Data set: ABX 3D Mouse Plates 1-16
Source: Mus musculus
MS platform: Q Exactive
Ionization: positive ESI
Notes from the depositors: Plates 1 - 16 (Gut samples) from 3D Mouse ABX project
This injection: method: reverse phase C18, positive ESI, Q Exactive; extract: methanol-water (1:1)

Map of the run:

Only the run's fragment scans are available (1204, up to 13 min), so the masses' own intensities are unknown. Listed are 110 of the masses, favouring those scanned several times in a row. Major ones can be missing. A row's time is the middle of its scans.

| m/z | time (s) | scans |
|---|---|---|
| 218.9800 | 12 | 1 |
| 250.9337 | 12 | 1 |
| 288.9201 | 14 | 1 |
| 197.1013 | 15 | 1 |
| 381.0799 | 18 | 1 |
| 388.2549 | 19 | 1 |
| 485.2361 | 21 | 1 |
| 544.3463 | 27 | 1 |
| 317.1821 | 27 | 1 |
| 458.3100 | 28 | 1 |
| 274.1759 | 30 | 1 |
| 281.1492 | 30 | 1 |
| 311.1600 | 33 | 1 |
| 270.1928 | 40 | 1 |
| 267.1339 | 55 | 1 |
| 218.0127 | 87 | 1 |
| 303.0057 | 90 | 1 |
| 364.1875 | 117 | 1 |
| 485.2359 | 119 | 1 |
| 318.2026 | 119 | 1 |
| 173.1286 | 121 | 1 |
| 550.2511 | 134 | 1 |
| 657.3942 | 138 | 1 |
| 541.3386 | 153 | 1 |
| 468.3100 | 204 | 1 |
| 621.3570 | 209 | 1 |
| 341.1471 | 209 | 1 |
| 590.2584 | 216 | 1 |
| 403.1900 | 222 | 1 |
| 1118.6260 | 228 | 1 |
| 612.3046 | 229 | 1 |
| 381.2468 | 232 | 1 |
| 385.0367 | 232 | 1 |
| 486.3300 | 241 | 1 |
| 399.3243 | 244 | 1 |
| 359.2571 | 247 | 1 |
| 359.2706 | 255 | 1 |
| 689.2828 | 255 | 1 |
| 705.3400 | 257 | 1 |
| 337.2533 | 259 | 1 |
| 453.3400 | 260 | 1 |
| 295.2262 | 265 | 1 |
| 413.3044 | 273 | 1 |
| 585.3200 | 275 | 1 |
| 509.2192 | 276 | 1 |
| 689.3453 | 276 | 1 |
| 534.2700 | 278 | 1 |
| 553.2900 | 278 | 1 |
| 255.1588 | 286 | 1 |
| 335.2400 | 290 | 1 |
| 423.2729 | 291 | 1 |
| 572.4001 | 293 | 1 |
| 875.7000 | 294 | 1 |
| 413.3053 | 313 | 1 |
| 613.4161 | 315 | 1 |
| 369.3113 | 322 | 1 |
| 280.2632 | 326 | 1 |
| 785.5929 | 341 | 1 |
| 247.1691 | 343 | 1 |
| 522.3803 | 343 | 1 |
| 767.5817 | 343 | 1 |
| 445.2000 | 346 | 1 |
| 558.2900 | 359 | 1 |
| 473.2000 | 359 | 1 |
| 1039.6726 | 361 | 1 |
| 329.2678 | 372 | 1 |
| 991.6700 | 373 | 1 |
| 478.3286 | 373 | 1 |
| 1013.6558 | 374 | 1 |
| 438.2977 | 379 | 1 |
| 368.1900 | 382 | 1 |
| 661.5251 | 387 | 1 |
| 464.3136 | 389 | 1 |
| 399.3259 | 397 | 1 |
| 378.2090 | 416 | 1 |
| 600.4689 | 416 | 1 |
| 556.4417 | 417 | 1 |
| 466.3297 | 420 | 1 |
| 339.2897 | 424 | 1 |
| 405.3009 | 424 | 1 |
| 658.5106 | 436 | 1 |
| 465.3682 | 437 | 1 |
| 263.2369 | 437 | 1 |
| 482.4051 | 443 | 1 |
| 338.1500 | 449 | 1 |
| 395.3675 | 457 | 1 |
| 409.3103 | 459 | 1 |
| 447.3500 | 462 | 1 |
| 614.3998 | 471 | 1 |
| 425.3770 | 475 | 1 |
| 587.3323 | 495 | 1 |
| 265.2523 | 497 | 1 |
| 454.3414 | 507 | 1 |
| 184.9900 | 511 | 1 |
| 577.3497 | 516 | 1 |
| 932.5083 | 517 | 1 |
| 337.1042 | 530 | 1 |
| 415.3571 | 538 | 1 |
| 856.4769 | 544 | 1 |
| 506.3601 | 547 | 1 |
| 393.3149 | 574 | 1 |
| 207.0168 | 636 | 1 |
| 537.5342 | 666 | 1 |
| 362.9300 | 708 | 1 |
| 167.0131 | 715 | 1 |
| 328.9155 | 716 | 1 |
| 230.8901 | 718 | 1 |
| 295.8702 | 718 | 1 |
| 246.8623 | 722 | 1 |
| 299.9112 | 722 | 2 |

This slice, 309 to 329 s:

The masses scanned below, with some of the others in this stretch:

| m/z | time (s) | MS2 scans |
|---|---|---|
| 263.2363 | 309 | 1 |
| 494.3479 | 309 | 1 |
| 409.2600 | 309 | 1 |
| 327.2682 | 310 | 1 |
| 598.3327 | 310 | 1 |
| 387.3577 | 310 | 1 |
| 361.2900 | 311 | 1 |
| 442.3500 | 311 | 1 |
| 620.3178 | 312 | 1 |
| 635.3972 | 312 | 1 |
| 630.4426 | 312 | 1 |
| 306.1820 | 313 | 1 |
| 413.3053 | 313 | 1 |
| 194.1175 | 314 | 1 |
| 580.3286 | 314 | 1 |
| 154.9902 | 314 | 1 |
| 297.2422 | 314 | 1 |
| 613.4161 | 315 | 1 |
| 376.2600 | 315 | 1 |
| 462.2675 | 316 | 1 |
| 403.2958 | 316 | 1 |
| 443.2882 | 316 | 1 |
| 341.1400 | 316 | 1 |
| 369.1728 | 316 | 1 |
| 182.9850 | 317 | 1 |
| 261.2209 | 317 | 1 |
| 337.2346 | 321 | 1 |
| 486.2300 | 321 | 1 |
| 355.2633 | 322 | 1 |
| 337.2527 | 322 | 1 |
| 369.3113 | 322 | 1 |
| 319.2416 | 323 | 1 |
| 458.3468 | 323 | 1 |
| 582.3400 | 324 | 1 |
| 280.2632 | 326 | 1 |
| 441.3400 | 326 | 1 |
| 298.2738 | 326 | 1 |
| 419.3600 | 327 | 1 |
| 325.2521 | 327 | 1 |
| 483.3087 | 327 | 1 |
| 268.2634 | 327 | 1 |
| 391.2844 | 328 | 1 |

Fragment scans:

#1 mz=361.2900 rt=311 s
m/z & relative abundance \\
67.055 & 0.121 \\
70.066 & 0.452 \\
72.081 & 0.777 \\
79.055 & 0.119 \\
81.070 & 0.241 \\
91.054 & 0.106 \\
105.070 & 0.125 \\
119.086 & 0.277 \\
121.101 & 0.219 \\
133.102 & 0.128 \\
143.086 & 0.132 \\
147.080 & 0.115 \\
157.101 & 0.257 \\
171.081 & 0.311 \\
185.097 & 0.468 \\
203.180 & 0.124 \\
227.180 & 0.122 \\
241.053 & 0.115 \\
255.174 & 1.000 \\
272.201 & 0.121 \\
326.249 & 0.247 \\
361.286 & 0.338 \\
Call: Fragments with one fitting formula: 157.101 C12H13+, 143.086 C11H11+, 133.102 C10H13+, 121.101 C9H13+, 119.086 C9H11+, 105.070 C8H9+, 91.054 C7H7+, 81.070 C6H9+, 79.055 C6H7+, 72.081 C4H10N+, 70.066 C4H8N+, 67.055 C5H7+.

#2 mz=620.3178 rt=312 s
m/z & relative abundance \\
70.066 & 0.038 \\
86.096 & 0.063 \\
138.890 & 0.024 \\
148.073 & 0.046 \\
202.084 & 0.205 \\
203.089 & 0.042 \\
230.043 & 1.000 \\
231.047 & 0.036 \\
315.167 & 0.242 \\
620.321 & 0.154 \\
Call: Fragments with one fitting formula: 86.096 C5H12N+. Formula candidates: C34H47NNaO8+, score 0.10.

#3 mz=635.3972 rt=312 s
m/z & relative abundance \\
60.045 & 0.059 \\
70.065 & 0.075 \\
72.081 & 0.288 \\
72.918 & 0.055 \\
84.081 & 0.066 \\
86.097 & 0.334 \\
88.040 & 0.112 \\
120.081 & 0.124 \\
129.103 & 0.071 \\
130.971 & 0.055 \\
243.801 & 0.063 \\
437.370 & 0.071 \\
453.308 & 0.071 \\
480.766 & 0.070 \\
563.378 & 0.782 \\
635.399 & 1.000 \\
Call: Fragments with one fitting formula: 129.103 C6H13N2O+, 120.081 C8H10N+, 88.040 C3H6NO2+, 86.097 C5H12N+, 84.081 C5H10N+, 72.081 C4H10N+, 70.065 C4H8N+, 60.045 C2H6NO+.

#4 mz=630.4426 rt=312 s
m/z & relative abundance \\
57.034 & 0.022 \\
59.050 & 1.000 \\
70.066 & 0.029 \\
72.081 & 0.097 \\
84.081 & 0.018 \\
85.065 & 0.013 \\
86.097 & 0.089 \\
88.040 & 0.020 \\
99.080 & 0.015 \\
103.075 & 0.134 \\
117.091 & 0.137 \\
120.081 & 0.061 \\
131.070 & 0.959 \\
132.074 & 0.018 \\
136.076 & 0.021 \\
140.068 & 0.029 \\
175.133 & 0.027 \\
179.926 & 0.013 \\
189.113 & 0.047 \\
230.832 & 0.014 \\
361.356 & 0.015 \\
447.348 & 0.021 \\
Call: Ion formula probably C30H64NO12+.
Fragment ions:
  59.050 C3H7O+
  103.075 C5H11O2+
  117.091 C6H13O2+
  131.070 C6H11O3+
  189.113 C9H17O4+
Candidates for C30H60O12 [M+NH4]+, with the chance of each:
  CC(O)COC(C)COC(C)COC(C)COC(C)COC(C)COC(C)COC(C)COC(C)COC(C)C(=O)O (in silico), p=0.07
  CC(O)COC(C)COC(C)COC(C)COC(C)COC(C)COC(C)COC(C)COC(C)COCCC(=O)O, p=0.04
  none of these, p=0.89

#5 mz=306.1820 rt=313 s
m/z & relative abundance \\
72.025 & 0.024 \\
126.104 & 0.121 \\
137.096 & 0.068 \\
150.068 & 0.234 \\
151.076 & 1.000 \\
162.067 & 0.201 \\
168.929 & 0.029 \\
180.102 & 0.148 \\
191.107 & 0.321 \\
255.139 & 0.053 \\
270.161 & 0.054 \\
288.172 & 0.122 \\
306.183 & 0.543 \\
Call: Mass differences fit H2O to 288.172. Fragments with one fitting formula: 137.096 C9H13O+. Formula candidates: C16H24N3O3+, score 0.21; C14H29NO4P+, score 0.13.

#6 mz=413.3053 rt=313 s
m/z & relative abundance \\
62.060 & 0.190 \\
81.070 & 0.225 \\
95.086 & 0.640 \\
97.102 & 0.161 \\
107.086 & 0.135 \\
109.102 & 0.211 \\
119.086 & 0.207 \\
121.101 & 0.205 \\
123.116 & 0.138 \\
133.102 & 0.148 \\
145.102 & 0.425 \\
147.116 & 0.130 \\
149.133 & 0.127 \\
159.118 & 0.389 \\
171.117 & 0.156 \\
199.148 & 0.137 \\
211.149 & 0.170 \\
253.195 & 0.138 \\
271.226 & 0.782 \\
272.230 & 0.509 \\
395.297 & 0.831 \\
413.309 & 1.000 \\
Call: Ion formula C27H41O3+; adduct and structure open. Likely class: Steroids and steroid derivatives.
Fragment ions:
  81.070 C6H9+
  95.086 C7H11+
  97.102 C7H13+
  107.086 C8H11+
  109.102 C8H13+
  119.086 C9H11+
  121.101 C9H13+
  123.116 C9H15+
  133.102 C10H13+
  145.102 C11H13+
  147.116 C11H15+
  149.133 C11H17+
  159.118 C12H15+
  171.117 C13H15+
  199.148 C15H19+
  211.149 C16H19+
  253.195 C19H25+
  271.226 C16H31O3+
  413.309 C27H41O3+ (precursor)

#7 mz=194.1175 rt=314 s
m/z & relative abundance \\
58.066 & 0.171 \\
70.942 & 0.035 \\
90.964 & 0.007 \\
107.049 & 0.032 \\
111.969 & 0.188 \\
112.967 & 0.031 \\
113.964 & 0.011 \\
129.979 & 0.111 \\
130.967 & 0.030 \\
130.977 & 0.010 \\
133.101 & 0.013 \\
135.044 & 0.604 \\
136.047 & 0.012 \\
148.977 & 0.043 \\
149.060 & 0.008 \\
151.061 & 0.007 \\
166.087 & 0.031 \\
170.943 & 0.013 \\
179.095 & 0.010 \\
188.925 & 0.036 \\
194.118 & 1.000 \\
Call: Ion C11H16NO2+, likely [M]+ of C11H16NO2; structure open.
Fragment ions:
  58.066 C3H8N+
  107.049 C7H7O+ loss of C4H9NO
  135.044 C8H7O2+ loss of C3H9N
  166.087 C9H12NO2+ loss of C2H4
  194.118 C11H16NO2+ (precursor)
Candidates for C11H16NO2 [M]+, with the chance of each:
  (4-carboxyphenyl)methyl-trimethylazanium, C[N+](C)(C)Cc1ccc(C(=O)O)cc1, p=0.50
  none of these, p=0.50

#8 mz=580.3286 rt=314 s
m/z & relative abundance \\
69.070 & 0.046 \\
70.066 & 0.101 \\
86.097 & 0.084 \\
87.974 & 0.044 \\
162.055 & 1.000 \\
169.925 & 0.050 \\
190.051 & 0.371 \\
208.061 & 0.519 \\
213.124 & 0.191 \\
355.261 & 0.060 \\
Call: Fragments with one fitting formula: 86.097 C5H12N+, 70.066 C4H8N+. Formula candidates: C29H51NNaO7S+, score 0.10.

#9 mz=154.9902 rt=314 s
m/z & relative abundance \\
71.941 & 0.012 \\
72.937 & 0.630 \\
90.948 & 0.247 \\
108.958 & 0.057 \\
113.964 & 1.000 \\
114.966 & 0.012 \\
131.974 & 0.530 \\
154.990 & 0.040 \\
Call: Reads as inorganic or metal-containing ion.

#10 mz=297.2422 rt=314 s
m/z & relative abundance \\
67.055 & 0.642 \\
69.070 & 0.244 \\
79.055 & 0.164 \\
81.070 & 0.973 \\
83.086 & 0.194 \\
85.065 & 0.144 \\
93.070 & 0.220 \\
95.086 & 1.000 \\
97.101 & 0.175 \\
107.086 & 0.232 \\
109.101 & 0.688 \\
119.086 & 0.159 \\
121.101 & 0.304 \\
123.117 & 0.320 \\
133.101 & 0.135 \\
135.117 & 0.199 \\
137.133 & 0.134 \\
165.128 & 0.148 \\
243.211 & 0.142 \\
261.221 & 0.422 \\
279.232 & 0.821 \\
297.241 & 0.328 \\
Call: A weak lead: FA 18:1;O2, C18H34O4, [M+H-H2O]+.
Fragment ions:
  67.055 C5H7+
  69.070 C5H9+
  79.055 C6H7+
  81.070 C6H9+
  83.086 C6H11+
  85.065 C5H9O+
  93.070 C7H9+
  95.086 C7H11+
  97.101 C7H13+
  107.086 C8H11+
  109.101 C8H13+
  119.086 C9H11+
  121.101 C9H13+
  123.117 C9H15+
  133.101 C10H13+
  135.117 C10H15+
  137.133 C10H17+
  165.128 C11H17O+
  243.211 C18H27+ loss of 3 H2O
  261.221 C18H29O+ loss of 2 H2O
  279.232 C18H31O2+ loss of H2O
  297.241 C18H33O3+ (precursor)

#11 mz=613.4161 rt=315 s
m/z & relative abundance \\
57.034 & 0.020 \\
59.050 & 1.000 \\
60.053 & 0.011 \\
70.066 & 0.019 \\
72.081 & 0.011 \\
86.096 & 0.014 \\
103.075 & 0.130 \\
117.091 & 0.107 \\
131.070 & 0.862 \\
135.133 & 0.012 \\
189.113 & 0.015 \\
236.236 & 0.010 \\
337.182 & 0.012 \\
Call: Ion formula probably C30H61O12+. Another ion of the same compound would help confirm this.
Fragment ions:
  59.050 C3H7O+
  103.075 C5H11O2+
  117.091 C6H13O2+
  131.070 C6H11O3+

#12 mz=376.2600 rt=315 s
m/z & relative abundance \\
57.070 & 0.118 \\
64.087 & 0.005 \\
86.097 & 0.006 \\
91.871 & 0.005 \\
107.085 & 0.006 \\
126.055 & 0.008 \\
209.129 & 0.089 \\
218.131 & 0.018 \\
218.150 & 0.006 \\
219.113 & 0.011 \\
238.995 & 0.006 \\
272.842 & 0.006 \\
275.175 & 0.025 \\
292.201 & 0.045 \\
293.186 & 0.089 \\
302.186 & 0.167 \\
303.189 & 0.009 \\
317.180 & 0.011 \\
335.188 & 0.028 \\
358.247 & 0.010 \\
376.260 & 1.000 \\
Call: [M+H]+ of C21H33N3O3, probably CC(C)(C)C(=O)Nc1cc(NC(=O)C(C)(C)C)cc(NC(=O)C(C)(C)C)c1.
Fragment ions:
  57.070 C4H9+ (*C(C)(C)C)
  126.055 C6H8NO2+
  209.129 C11H17N2O2+
  218.131 C14H18O2+•
  219.113 C12H15N2O2+
  275.175 C16H23N2O2+ (*c1cc(NC(=O)C(C)(C)C)cc(NC(=O)C(C)(C)C)c1)
  292.201 C16H26N3O2+ (*Nc1cc(NC(=O)C(C)(C)C)cc(NC(=O)C(C)(C)C)c1)
  293.186 C16H25N2O3+ loss of C5H9N
  302.186 C17H24N3O2+ loss of C4H10O
  376.260 C21H34N3O3+ (precursor)
Candidates for C21H33N3O3 [M+H]+, with the chance of each:
  CC(C)(C)C(=O)Nc1cc(NC(=O)C(C)(C)C)cc(NC(=O)C(C)(C)C)c1, p=0.75
  none of these, p=0.25

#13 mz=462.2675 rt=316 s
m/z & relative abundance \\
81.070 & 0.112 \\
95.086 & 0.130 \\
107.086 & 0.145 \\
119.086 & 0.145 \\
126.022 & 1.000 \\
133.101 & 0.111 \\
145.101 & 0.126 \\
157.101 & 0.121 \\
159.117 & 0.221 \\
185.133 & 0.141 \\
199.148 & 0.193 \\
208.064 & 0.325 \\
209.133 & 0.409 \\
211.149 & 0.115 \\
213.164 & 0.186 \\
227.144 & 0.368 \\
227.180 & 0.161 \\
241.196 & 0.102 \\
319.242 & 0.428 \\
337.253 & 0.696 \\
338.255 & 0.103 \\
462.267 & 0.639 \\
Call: Ion formula probably C26H40NO4S+.
Fragment ions:
  81.070 C6H9+
  95.086 C7H11+
  107.086 C8H11+
  119.086 C9H11+
  126.022 C2H8NO3S+
  133.101 C10H13+
  145.101 C11H13+
  157.101 C12H13+
  159.117 C12H15+
  185.133 C14H17+
  199.148 C15H19+
  208.064 C7H14NO4S+
  209.133 C16H17+
  211.149 C16H19+
  213.164 C16H21+
  227.144 C16H19O+
  227.180 C17H23+
  241.196 C18H25+
  319.242 C24H31+
  337.253 C24H33O+
  462.267 C26H40NO4S+ (precursor)

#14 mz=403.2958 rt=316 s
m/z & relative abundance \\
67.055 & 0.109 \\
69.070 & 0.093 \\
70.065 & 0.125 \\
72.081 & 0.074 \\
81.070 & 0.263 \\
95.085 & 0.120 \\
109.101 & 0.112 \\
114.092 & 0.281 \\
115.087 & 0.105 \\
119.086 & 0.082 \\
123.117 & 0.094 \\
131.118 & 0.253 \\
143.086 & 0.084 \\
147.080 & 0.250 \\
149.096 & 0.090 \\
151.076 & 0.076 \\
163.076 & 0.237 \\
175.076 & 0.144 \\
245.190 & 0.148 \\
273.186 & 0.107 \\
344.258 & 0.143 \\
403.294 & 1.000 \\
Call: Ion formula probably C24H39N2O3+.
Fragment ions:
  67.055 C5H7+
  69.070 C5H9+
  70.065 C4H8N+
  72.081 C4H10N+
  81.070 C6H9+
  95.085 C7H11+
  109.101 C8H13+
  114.092 C6H12NO+
  115.087 C5H11N2O+
  119.086 C9H11+
  123.117 C9H15+
  131.118 C6H15N2O+
  143.086 C11H11+
  147.080 C10H11O+
  149.096 C10H13O+
  151.076 C9H11O2+
  163.076 C10H11O2+
  175.076 C11H11O2+
  245.190 C17H25O+
  273.186 C18H25O2+
  344.258 C22H34NO2+ loss of C2H5NO
  403.294 C24H39N2O3+ (precursor)

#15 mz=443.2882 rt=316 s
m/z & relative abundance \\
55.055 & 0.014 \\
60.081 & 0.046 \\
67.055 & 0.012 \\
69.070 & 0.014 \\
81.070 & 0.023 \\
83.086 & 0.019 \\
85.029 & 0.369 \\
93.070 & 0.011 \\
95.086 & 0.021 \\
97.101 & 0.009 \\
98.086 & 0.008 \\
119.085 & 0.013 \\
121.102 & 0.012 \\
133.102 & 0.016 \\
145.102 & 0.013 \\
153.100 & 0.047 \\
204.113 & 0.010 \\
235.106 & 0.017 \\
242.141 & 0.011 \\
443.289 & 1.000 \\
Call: Ion formula probably C26H39N2O4+. This scan alone may not settle the call.
Fragment ions:
  60.081 C3H10N+
  81.070 C6H9+
  83.086 C6H11+
  85.029 C4H5O2+
  95.086 C7H11+
  133.102 C10H13+
  443.289 C26H39N2O4+ (precursor)

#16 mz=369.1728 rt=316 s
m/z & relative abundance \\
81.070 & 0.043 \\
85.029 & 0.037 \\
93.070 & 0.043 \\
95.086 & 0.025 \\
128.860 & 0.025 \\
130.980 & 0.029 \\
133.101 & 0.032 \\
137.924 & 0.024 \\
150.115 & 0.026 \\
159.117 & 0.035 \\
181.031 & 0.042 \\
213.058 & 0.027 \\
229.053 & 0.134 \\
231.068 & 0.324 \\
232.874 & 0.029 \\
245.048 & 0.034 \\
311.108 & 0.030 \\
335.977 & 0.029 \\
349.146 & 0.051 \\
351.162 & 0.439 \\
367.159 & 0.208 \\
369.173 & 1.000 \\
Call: Reads as iron adduct ion (FeC18H33O4+).

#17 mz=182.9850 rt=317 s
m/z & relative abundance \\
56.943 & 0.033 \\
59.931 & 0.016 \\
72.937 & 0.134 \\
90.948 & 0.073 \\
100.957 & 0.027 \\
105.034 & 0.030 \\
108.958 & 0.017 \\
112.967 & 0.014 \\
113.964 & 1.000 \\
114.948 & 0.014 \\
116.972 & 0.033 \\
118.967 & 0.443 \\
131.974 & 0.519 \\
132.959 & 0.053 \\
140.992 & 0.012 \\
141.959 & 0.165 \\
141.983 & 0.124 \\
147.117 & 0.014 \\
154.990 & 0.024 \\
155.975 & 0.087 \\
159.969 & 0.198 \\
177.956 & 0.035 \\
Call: Reads as inorganic or metal-containing ion.

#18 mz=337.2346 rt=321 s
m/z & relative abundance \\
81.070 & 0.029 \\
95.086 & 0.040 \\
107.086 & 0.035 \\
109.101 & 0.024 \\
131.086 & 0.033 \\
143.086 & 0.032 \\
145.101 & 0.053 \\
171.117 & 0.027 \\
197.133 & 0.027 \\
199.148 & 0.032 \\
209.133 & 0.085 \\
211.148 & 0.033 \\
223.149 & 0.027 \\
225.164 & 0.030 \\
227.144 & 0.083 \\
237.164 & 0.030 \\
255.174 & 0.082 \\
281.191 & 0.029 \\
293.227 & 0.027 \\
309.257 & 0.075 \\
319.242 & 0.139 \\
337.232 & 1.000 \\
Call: Fragments with one fitting formula: 131.086 C10H11+, 109.101 C8H13+, 107.086 C8H11+, 95.086 C7H11+, 81.070 C6H9+.

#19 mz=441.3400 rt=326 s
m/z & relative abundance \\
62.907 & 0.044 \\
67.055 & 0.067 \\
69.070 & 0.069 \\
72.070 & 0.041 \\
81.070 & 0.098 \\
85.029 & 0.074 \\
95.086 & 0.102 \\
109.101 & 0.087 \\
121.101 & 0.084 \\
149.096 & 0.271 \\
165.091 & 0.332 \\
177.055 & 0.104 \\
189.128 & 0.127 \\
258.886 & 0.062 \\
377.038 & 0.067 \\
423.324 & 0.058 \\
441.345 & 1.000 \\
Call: Ion formula probably C25H46NO5+. The selected precursor is its M+1 isotope peak.

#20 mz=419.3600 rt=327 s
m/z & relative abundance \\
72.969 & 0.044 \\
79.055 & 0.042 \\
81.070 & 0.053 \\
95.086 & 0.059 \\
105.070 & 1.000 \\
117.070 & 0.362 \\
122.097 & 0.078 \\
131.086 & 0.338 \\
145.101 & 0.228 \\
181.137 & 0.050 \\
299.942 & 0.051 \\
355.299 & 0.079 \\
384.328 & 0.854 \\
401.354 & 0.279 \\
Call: Fragments with one fitting formula: 145.101 C11H13+, 131.086 C10H11+, 122.097 C8H12N+, 117.070 C9H9+, 105.070 C8H9+, 95.086 C7H11+, 81.070 C6H9+.

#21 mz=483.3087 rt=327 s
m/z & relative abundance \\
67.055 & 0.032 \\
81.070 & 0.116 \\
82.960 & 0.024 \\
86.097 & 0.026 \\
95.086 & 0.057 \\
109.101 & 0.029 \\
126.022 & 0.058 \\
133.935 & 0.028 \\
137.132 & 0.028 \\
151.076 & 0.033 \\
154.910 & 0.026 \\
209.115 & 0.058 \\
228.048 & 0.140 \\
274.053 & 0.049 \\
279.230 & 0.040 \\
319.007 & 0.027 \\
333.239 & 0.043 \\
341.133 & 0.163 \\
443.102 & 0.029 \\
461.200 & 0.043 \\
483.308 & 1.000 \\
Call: Fragments with one fitting formula: 151.076 C9H11O2+, 137.132 C10H17+, 109.101 C8H13+, 95.086 C7H11+, 86.097 C5H12N+, 81.070 C6H9+, 67.055 C5H7+.

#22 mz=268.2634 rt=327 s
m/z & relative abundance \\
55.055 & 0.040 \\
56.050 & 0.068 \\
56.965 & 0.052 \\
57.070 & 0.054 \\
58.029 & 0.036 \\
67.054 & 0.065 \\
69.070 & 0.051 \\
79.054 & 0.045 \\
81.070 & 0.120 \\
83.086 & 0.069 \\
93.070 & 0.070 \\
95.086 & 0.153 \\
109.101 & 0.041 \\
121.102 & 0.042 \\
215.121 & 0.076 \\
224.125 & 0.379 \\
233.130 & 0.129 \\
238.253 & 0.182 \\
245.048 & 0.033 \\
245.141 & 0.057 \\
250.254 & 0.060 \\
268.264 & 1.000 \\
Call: Ion formula C17H34NO+; adduct and structure open.
Fragment ions:
  55.055 C4H7+
  56.050 C3H6N+
  57.070 C4H9+
  58.029 C2H4NO+
  67.054 C5H7+
  69.070 C5H9+
  79.054 C6H7+
  81.070 C6H9+
  83.086 C6H11+
  93.070 C7H9+
  95.086 C7H11+
  109.101 C8H13+
  121.102 C9H13+
  238.253 C16H32N+ loss of CH2O
  250.254 C17H32N+ loss of H2O
  268.264 C17H34NO+ (precursor)

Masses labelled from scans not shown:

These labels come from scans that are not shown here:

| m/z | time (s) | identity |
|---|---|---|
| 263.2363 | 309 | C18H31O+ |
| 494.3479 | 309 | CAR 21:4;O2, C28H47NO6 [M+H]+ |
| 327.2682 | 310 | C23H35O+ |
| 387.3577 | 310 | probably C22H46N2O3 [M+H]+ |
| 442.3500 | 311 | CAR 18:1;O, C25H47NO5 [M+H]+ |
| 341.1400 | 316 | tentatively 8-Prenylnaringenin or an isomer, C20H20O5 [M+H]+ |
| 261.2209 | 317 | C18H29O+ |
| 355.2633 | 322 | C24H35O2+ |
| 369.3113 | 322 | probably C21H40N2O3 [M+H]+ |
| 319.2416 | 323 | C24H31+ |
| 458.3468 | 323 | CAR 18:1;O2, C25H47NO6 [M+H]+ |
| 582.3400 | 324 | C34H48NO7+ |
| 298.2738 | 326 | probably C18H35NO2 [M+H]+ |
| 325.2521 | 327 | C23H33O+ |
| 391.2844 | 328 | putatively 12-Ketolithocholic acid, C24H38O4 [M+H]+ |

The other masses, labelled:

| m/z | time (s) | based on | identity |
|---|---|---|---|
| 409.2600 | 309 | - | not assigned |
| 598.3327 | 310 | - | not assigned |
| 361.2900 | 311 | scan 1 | not assigned |
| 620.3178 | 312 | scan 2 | not assigned |
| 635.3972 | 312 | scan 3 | not assigned |
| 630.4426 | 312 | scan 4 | tentatively C30H64NO12+ |
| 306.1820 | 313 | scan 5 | not assigned |
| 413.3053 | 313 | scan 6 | C27H41O3+ |
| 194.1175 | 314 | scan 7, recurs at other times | probably C11H16NO2 [M]+ (perhaps background, or a peak's tail) |
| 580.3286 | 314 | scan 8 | not assigned |
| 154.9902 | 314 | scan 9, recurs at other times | probably an inorganic or metal-containing ion (perhaps background, or a peak's tail) |
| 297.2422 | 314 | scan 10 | tentatively FA 18:1;O2, C18H34O4 [M+H-H2O]+ |
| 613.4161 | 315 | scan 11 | tentatively C30H61O12+ |
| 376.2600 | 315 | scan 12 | likely CC(C)(C)C(=O)Nc1cc(NC(=O)C(C)(C)C)cc(NC(=O)C(C)(C)C)c1, C21H33N3O3 [M+H]+, usually a lab contaminant |
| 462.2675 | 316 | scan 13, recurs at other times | tentatively C26H40NO4S+ (perhaps background, or a peak's tail) |
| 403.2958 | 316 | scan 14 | tentatively C24H39N2O3+ |
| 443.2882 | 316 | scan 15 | tentatively C26H39N2O4+ |
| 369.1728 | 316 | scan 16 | probably an iron adduct ion |
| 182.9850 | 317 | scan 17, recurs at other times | probably an inorganic or metal-containing ion (perhaps background, or a peak's tail) |
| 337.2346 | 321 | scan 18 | not assigned |
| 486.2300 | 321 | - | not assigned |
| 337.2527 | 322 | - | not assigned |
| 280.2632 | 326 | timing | probably [M+H-H2O]+ of the molecule that gives 298.2738 (C18H35NO2) |
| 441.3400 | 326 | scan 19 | perhaps an isotope peak of C25H46NO5+ |
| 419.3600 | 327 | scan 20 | not assigned |
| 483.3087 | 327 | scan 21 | not assigned |
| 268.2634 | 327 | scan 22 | C17H34NO+ |

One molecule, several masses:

- At 326 s, 2 masses probably come from one molecule, C18H35NO2: 298.2738 [M+H]+ and 280.2632 [M+H-H2O]+.